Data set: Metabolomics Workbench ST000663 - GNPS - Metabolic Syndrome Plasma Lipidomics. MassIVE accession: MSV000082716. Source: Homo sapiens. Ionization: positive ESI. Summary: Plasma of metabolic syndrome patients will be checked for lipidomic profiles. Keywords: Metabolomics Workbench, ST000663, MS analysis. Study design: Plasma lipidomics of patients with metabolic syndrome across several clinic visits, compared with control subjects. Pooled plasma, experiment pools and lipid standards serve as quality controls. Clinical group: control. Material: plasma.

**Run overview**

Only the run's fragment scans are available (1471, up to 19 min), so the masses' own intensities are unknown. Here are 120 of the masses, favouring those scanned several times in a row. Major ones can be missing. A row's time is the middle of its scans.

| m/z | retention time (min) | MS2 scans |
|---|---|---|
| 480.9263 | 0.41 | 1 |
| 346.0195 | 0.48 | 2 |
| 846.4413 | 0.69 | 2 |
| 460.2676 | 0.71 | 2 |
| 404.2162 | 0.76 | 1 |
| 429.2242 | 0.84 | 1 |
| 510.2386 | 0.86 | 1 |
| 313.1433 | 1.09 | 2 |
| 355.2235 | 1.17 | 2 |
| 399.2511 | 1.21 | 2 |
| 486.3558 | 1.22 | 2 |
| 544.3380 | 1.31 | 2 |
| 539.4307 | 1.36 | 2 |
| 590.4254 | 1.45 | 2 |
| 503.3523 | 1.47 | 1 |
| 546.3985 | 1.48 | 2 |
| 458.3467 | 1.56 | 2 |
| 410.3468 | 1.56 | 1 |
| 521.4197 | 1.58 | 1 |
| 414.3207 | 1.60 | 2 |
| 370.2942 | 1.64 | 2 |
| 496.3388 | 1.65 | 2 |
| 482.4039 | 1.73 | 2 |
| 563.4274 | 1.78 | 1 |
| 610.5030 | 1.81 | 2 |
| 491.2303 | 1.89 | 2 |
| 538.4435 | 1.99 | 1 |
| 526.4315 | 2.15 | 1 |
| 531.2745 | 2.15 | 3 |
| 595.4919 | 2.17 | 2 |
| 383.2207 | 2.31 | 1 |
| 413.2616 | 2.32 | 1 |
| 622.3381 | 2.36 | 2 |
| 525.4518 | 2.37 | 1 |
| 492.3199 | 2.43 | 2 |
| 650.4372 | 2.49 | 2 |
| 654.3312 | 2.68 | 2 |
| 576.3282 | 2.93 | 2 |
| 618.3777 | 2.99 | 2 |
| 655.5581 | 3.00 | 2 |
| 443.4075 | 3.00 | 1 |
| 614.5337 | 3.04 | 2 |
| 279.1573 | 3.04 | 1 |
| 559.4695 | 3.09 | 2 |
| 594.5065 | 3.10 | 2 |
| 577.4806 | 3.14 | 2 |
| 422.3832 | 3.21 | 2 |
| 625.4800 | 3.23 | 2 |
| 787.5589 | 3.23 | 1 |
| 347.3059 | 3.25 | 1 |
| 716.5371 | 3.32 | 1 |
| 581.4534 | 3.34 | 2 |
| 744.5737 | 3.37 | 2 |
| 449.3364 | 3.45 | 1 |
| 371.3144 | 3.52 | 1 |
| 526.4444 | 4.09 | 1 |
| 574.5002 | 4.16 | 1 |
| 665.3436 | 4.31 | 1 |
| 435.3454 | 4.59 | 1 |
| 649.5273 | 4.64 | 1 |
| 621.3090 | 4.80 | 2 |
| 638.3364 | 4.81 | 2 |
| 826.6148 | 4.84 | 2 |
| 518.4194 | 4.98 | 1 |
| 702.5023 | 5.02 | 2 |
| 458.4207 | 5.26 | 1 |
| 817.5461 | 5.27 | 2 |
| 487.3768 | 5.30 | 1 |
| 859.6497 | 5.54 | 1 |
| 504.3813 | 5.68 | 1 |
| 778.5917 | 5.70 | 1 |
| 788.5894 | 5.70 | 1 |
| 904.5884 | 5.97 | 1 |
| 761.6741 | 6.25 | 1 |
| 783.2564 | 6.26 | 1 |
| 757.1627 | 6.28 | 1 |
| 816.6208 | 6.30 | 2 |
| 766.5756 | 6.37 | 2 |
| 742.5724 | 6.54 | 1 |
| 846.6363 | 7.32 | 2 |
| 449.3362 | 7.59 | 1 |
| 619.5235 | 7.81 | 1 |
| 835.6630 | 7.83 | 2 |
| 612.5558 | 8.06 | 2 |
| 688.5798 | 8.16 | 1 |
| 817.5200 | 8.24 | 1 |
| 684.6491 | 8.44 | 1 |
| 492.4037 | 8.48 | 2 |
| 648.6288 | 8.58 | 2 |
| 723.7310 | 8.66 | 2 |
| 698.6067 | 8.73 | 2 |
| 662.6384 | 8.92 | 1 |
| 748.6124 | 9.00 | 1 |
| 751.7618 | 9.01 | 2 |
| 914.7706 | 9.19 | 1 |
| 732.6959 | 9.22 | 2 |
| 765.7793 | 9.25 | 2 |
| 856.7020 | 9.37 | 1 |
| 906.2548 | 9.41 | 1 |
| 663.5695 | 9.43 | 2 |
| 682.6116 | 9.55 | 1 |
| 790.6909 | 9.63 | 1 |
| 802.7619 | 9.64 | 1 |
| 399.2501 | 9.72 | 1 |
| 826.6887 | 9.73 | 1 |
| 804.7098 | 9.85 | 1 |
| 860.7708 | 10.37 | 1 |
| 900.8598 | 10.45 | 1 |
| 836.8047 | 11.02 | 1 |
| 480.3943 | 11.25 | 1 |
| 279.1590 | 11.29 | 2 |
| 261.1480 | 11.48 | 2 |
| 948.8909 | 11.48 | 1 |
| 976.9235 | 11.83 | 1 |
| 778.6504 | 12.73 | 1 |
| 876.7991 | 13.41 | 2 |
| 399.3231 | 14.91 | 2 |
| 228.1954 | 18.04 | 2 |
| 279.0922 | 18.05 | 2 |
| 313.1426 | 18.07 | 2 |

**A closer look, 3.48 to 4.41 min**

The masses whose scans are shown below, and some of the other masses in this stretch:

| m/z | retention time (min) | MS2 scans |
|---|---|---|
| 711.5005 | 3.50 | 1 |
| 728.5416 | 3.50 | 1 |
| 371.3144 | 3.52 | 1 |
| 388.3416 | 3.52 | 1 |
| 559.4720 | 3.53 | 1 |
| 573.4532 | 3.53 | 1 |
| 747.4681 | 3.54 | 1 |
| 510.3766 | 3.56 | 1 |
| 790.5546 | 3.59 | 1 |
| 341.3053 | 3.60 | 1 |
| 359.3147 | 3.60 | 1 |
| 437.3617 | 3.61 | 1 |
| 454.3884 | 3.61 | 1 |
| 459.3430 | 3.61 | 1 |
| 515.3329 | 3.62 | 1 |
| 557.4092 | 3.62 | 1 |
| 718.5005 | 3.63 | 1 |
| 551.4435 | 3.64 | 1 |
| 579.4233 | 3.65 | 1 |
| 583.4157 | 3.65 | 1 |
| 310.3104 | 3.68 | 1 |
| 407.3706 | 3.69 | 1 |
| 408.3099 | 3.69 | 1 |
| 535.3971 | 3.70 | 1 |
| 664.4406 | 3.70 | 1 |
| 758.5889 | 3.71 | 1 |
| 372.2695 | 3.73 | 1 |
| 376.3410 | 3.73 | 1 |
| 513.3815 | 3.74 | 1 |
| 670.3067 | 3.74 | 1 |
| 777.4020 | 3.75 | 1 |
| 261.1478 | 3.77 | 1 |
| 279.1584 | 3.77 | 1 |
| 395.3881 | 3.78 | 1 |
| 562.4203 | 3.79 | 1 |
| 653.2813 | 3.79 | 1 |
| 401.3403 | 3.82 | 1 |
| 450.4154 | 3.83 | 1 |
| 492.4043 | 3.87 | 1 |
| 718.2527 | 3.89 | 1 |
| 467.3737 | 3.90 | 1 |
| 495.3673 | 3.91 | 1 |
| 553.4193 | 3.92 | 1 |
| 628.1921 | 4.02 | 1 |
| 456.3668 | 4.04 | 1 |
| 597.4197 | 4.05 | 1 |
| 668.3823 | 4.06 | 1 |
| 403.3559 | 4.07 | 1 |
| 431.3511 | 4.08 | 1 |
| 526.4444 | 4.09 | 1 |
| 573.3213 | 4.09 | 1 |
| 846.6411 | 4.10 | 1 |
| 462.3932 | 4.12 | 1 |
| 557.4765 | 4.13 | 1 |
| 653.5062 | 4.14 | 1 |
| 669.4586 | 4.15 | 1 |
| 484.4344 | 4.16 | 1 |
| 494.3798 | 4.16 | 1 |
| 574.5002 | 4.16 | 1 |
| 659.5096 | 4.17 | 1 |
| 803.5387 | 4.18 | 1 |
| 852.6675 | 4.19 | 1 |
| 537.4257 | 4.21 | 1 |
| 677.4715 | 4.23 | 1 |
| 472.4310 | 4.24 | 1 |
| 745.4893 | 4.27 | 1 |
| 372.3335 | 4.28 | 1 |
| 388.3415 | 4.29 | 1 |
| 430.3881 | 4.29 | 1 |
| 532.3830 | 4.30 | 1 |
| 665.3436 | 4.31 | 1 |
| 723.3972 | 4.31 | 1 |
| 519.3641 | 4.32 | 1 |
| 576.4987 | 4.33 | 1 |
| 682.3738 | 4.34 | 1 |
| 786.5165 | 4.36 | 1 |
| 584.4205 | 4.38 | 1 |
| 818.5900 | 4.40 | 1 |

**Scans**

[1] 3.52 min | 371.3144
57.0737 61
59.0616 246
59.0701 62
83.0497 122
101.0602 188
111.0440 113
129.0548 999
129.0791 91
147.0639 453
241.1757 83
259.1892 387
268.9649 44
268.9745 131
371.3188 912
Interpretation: Low-mass fragments fit 129.0548 C6H9O3+, 101.0602 C5H9O2+, 83.0497 C5H7O+. No formula scored well. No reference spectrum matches.

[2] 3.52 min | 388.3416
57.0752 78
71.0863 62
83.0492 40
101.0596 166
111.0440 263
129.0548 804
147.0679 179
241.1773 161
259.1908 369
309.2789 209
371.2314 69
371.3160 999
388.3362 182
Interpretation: Composition C22H46NO4+; not identified further.
Fragment ions: m/z 71.0863 C5H11+ | m/z 83.0492 C5H7O+ | m/z 101.0596 C5H9O2+ | m/z 111.0440 C6H7O2+ | m/z 129.0548 C6H9O3+ | m/z 259.1908 C14H27O4+ | m/z 309.2789 C20H37O2+ | m/z 371.3160 C22H43O4+ (loss of NH3)

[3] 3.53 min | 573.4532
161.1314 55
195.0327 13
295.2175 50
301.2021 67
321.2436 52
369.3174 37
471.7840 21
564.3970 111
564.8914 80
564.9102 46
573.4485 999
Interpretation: Best ion formula, uncertain: C36H61O5+. A better scan would help confirm this.

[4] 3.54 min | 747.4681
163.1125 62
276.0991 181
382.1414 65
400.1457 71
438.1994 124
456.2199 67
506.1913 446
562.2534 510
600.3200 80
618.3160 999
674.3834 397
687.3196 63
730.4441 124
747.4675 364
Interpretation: Mass differences fit NH3 to 730.4441. Low-mass fragments fit 163.1125 C11H15O+. No formula scored well. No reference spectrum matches.

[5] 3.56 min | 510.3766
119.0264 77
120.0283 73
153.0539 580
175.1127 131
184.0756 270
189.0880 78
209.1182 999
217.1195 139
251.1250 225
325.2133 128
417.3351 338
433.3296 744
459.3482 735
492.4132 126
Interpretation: Best ion formula, uncertain: C29H52NO6+.
Fragment ions: m/z 153.0539 C8H9O3+ | m/z 184.0756 C12H10NO+ | m/z 209.1182 C12H17O3+ | m/z 417.3351 C27H45O3+ (loss of C2H7NO3) | m/z 433.3296 C27H45O4+ (loss of C2H7NO2)

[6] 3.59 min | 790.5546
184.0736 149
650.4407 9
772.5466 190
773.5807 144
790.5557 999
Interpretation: Best ion formula, uncertain: C42H81NO10P+.
Fragment ions: m/z 184.0736 C5H15NO4P+ | m/z 650.4407 C33H65NO9P+ | m/z 772.5466 C42H79NO9P+ (loss of H2O) | m/z 790.5557 C42H81NO10P+ (precursor)

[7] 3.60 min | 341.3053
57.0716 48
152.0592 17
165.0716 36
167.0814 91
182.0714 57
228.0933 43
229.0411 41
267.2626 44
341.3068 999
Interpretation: Best ion formula, uncertain: C21H41O3+. A better scan would help confirm this.

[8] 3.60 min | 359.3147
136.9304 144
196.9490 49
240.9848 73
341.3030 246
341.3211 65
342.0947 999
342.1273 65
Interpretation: Composition C21H43O4+; not identified further. A better scan would help confirm this. Some main peaks are unassigned, so the spectrum may be mixed.

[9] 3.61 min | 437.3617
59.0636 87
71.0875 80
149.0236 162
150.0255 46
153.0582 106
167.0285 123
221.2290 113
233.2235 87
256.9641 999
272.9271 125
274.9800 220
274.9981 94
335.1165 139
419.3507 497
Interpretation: Best ion formula, uncertain: C27H49O4+. Another ion of the same compound would help confirm this. Some main peaks are unassigned, so the spectrum may be mixed.

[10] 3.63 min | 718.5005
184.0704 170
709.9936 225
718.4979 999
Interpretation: Best ion formula, uncertain: C38H73NO9P+. A better scan would help confirm this.

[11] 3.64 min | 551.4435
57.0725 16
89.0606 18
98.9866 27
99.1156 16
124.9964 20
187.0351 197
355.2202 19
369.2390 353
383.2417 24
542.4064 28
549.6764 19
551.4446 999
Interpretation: Best ion formula, uncertain: C30H64O6P+.
Fragment ions: m/z 369.2390 C17H38O6P+ | m/z 551.4446 C30H64O6P+ (precursor)
Chance of each structure for C30H63O6P [M+H]+: bis(2-tridecoxyethyl) hydrogen phosphate, CCCCCCCCCCCCCOCCOP(=O)(O)OCCOCCCCCCCCCCCCC (0.23) | bis[2-(11-methyldodecoxy)ethyl] hydrogen phosphate, CC(C)CCCCCCCCCCOCCOP(=O)(O)OCCOCCCCCCCCCCC(C)C (0.07) | CCCCCCCCCCCCCCCCCCOC(C(CO)OC)P(=O)(O)OCCCCCCCC (0.03) | bis[2-(2,5,9-trimethyldecoxy)ethyl] hydrogen phosphate, CC(C)CCCC(C)CCC(C)COCCOP(=O)(O)OCCOCC(C)CCC(C)CCCC(C)C (0.03) | something else (0.64)

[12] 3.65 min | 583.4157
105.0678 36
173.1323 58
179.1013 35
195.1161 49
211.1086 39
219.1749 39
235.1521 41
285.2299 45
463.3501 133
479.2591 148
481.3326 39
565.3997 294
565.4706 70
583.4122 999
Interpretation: Low-mass fragments fit 173.1323 C13H17+. No formula scored well. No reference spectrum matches.

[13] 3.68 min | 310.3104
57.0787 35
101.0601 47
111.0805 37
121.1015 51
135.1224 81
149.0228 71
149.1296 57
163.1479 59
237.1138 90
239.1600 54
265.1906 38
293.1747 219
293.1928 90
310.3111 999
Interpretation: Best ion formula, uncertain: C20H40NO+. A better scan would help confirm this.

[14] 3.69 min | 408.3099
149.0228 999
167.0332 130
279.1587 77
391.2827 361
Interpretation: Likely formula C24H38O4 ([M+NH4]+, ion C24H42NO4+).
Fragment ions: m/z 149.0228 C8H5O3+ | m/z 167.0332 C8H7O4+ | m/z 279.1587 C16H23O4+ | m/z 391.2827 C24H39O4+ (loss of NH3)

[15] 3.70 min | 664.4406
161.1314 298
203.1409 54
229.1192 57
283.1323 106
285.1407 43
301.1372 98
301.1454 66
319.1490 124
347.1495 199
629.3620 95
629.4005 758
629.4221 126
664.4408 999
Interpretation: Best ion formula, uncertain: C37H62NO9+.

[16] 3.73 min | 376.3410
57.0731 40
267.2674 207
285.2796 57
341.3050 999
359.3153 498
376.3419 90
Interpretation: Likely formula C21H42O4 ([M+NH4]+, ion C21H46NO4+). Likely class: Glycerolipids.
Fragment ions: m/z 267.2674 C18H35O+ | m/z 285.2796 C18H37O2+ (loss of C3H9NO2) | m/z 341.3050 C21H41O3+ (loss of H2O + NH3) | m/z 359.3153 C21H43O4+ (loss of NH3) | m/z 376.3419 C21H46NO4+ (precursor)

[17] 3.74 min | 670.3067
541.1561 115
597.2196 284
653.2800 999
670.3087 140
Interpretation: Mass differences fit NH3 to 653.2800. Ranked ion formulas (unconfirmed): C32H48NO14+, score 0.75. Top candidate: [M+NH4]+ of C32H44O14. Under C32H48NO14+: fragments: 653.2800 C32H45O14+, 597.2196 C28H37O14+, 541.1561 C24H29O14+. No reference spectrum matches.

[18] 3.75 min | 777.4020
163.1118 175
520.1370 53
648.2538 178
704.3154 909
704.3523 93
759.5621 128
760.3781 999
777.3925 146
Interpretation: Mass differences fit NH3 to 760.3781. Low-mass fragments fit 163.1118 C11H15O+. No formula scored well. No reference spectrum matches.

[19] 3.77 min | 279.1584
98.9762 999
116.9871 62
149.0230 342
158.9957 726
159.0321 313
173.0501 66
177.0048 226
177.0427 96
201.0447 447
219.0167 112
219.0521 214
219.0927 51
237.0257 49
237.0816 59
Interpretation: Likely calcium adduct ion: CaC10H27N2O4+.

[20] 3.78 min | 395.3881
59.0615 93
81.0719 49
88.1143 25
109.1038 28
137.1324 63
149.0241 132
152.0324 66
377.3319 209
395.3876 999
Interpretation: Best ion formula, uncertain: C26H51O2+. A better scan would help confirm this.

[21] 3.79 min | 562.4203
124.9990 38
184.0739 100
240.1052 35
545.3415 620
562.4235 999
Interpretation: Best ion formula, uncertain: C30H61NO6P+. A better scan would help confirm this.

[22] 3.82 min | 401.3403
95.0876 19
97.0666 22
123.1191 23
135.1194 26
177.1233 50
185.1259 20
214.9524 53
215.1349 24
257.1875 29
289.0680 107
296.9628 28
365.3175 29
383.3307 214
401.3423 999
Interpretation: Likely formula C27H44O2 ([M+H]+, ion C27H45O2+).

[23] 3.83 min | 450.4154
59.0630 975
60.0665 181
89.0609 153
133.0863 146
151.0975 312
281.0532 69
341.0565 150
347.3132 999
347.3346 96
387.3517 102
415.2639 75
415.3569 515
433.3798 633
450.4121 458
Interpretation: Low-mass fragments fit 133.0863 C6H13O3+. No formula scored well. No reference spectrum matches.

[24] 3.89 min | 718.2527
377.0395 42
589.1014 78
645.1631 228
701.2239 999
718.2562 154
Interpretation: Mass differences fit NH3 to 701.2239. Ranked ion formulas (unconfirmed): C29H45NNaO18+, score 0.43. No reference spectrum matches.

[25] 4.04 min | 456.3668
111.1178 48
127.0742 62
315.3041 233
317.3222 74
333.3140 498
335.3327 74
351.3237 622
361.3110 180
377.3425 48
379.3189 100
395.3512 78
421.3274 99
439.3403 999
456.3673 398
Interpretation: Likely formula C26H46O5 ([M+NH4]+, ion C26H50NO5+).
Fragment ions: m/z 315.3041 C23H39+ | m/z 333.3140 C23H41O+ | m/z 351.3237 C23H43O2+ | m/z 361.3110 C24H41O2+ | m/z 377.3425 C25H45O2+ (loss of CH5NO3) | m/z 379.3189 C24H43O3+ (loss of C2H7NO2) | m/z 395.3512 C25H47O3+ (loss of CH3NO2) | m/z 439.3403 C26H47O5+ (loss of NH3) | m/z 456.3673 C26H50NO5+ (precursor)
Chance of each structure for C26H46O5 [M+NH4]+: CCCCCCCCCCCCCCCCCC=C1CC(CO)(COC(C)=O)OC1=O (0.46) | something else (0.54)

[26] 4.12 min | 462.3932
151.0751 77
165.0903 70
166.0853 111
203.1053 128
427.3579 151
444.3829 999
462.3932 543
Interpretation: Best ion formula, uncertain: C29H52NO3+.
Fragment ions: m/z 151.0751 C9H11O2+ | m/z 165.0903 C10H13O2+ | m/z 166.0853 C9H12NO2+ | m/z 203.1053 C13H15O2+ | m/z 427.3579 C29H47O2+ (loss of H2O + NH3) | m/z 444.3829 C29H50NO2+ (loss of H2O) | m/z 462.3932 C29H52NO3+ (precursor)

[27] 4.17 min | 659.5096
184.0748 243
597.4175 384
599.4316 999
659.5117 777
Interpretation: Tentatively the lipid SM 31:2;O2 (C36H71N2O6P, [M+H]+). A better scan would help confirm this.
Fragment ions: m/z 184.0748 C12H10NO+ | m/z 599.4316 C33H62NO6P+• | m/z 659.5117 C36H72N2O6P+ (precursor)

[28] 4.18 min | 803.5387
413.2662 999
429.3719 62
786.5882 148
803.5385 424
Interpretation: Best ion formula, uncertain: C48H76NaO8+. A better scan would help confirm this.

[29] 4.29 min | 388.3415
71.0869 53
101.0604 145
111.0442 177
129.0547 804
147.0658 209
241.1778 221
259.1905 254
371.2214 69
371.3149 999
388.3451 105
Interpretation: Composition C22H46NO4+; not identified further.
Fragment ions: m/z 101.0604 C5H9O2+ | m/z 111.0442 C6H7O2+ | m/z 129.0547 C6H9O3+ | m/z 147.0658 C6H11O4+ | m/z 259.1905 C14H27O4+ | m/z 371.3149 C22H43O4+ (loss of NH3) | m/z 388.3451 C22H46NO4+ (precursor)

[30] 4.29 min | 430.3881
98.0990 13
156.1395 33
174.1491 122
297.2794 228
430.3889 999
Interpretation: Likely formula C25H51NO4 ([M+H]+, ion C25H52NO4+).
Fragment ions: m/z 174.1491 C9H20NO2+ | m/z 297.2794 C19H37O2+ | m/z 430.3889 C25H52NO4+ (precursor)
Chance of each structure for C25H51NO4 [M+H]+: CCCCCCCCCCCCCCCC(=O)OC(C)CN(CC(C)O)CC(C)O (in silico) (0.17) | something else (0.83)

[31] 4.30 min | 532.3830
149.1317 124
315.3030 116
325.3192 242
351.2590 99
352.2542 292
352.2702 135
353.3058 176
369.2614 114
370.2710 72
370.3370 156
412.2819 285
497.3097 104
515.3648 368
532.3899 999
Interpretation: Low-mass fragments fit 149.1317 C11H17+. No formula scored well. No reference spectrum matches.

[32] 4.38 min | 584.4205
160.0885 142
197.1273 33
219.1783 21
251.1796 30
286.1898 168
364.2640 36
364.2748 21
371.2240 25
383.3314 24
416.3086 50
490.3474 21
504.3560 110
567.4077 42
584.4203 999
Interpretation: Ranked ion formulas (unconfirmed): C38H54N3O2+, score 0.08. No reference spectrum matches.

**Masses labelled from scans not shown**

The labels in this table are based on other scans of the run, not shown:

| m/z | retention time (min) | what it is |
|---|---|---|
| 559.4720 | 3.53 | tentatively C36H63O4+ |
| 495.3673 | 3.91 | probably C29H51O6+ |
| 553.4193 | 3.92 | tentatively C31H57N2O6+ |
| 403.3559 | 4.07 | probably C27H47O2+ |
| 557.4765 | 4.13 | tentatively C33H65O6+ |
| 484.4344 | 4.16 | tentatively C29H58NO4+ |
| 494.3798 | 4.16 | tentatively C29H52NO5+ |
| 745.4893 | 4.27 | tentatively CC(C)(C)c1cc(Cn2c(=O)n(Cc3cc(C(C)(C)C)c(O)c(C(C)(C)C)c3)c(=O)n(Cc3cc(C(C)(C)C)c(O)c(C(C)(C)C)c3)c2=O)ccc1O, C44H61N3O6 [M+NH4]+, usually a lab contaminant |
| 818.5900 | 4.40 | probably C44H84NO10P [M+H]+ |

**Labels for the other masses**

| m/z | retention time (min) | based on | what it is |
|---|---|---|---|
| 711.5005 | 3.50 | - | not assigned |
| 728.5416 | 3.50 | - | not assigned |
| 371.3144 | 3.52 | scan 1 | not assigned |
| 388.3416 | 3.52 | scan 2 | C22H46NO4+ |
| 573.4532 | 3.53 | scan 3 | tentatively C36H61O5+ |
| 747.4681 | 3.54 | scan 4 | not assigned |
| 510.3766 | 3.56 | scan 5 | tentatively C29H52NO6+ |
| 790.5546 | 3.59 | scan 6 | tentatively C42H81NO10P+ |
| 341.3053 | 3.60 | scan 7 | tentatively C21H41O3+ |
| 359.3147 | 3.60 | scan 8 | probably C21H43O4+ (the spectrum may be mixed) |
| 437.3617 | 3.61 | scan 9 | tentatively C27H49O4+ (the spectrum may be mixed) |
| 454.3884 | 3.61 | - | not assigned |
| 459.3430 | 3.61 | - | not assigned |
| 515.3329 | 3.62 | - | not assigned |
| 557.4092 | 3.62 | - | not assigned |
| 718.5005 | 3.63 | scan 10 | tentatively C38H73NO9P+ |
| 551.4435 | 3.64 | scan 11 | tentatively C30H64O6P+ |
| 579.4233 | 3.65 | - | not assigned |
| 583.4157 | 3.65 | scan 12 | not assigned |
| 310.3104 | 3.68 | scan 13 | tentatively C20H40NO+ |
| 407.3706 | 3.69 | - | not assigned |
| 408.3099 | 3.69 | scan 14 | probably C24H38O4 [M+NH4]+ |
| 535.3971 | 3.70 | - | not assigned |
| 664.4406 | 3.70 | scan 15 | tentatively C37H62NO9+ |
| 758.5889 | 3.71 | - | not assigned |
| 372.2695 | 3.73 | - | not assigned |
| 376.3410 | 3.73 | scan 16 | probably C21H42O4 [M+NH4]+ |
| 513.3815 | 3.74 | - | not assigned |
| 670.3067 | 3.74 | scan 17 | not assigned |
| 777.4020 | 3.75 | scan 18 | not assigned |
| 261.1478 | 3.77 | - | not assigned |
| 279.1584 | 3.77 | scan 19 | probably a calcium adduct ion |
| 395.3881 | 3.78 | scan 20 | tentatively C26H51O2+ |
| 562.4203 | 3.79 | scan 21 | tentatively C30H61NO6P+ |
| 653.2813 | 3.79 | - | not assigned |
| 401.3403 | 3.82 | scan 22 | probably C27H44O2 [M+H]+ |
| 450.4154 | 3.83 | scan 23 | not assigned |
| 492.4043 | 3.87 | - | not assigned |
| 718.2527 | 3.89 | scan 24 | not assigned |
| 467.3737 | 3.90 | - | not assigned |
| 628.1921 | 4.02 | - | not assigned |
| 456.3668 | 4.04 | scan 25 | probably C26H46O5 [M+NH4]+ |
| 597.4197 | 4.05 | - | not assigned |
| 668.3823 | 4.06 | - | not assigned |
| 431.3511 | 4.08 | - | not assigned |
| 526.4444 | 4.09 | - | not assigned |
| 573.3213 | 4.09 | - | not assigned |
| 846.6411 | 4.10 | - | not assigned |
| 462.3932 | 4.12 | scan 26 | tentatively C29H52NO3+ |
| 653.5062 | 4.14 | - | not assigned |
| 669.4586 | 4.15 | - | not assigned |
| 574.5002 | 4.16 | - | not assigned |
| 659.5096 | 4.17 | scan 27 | tentatively SM 31:2;O2, C36H71N2O6P [M+H]+ |
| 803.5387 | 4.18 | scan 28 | tentatively C48H76NaO8+ |
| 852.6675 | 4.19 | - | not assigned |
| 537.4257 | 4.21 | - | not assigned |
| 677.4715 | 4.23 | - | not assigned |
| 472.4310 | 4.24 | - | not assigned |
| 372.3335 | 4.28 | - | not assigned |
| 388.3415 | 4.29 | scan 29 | C22H46NO4+ |
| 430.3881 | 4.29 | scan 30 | probably C25H51NO4 [M+H]+ |
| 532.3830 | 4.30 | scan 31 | not assigned |
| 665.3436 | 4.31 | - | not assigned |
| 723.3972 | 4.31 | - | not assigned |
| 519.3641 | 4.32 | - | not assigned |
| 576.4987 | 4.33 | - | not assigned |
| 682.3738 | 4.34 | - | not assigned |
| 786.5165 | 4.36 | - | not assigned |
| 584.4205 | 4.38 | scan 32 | not assigned |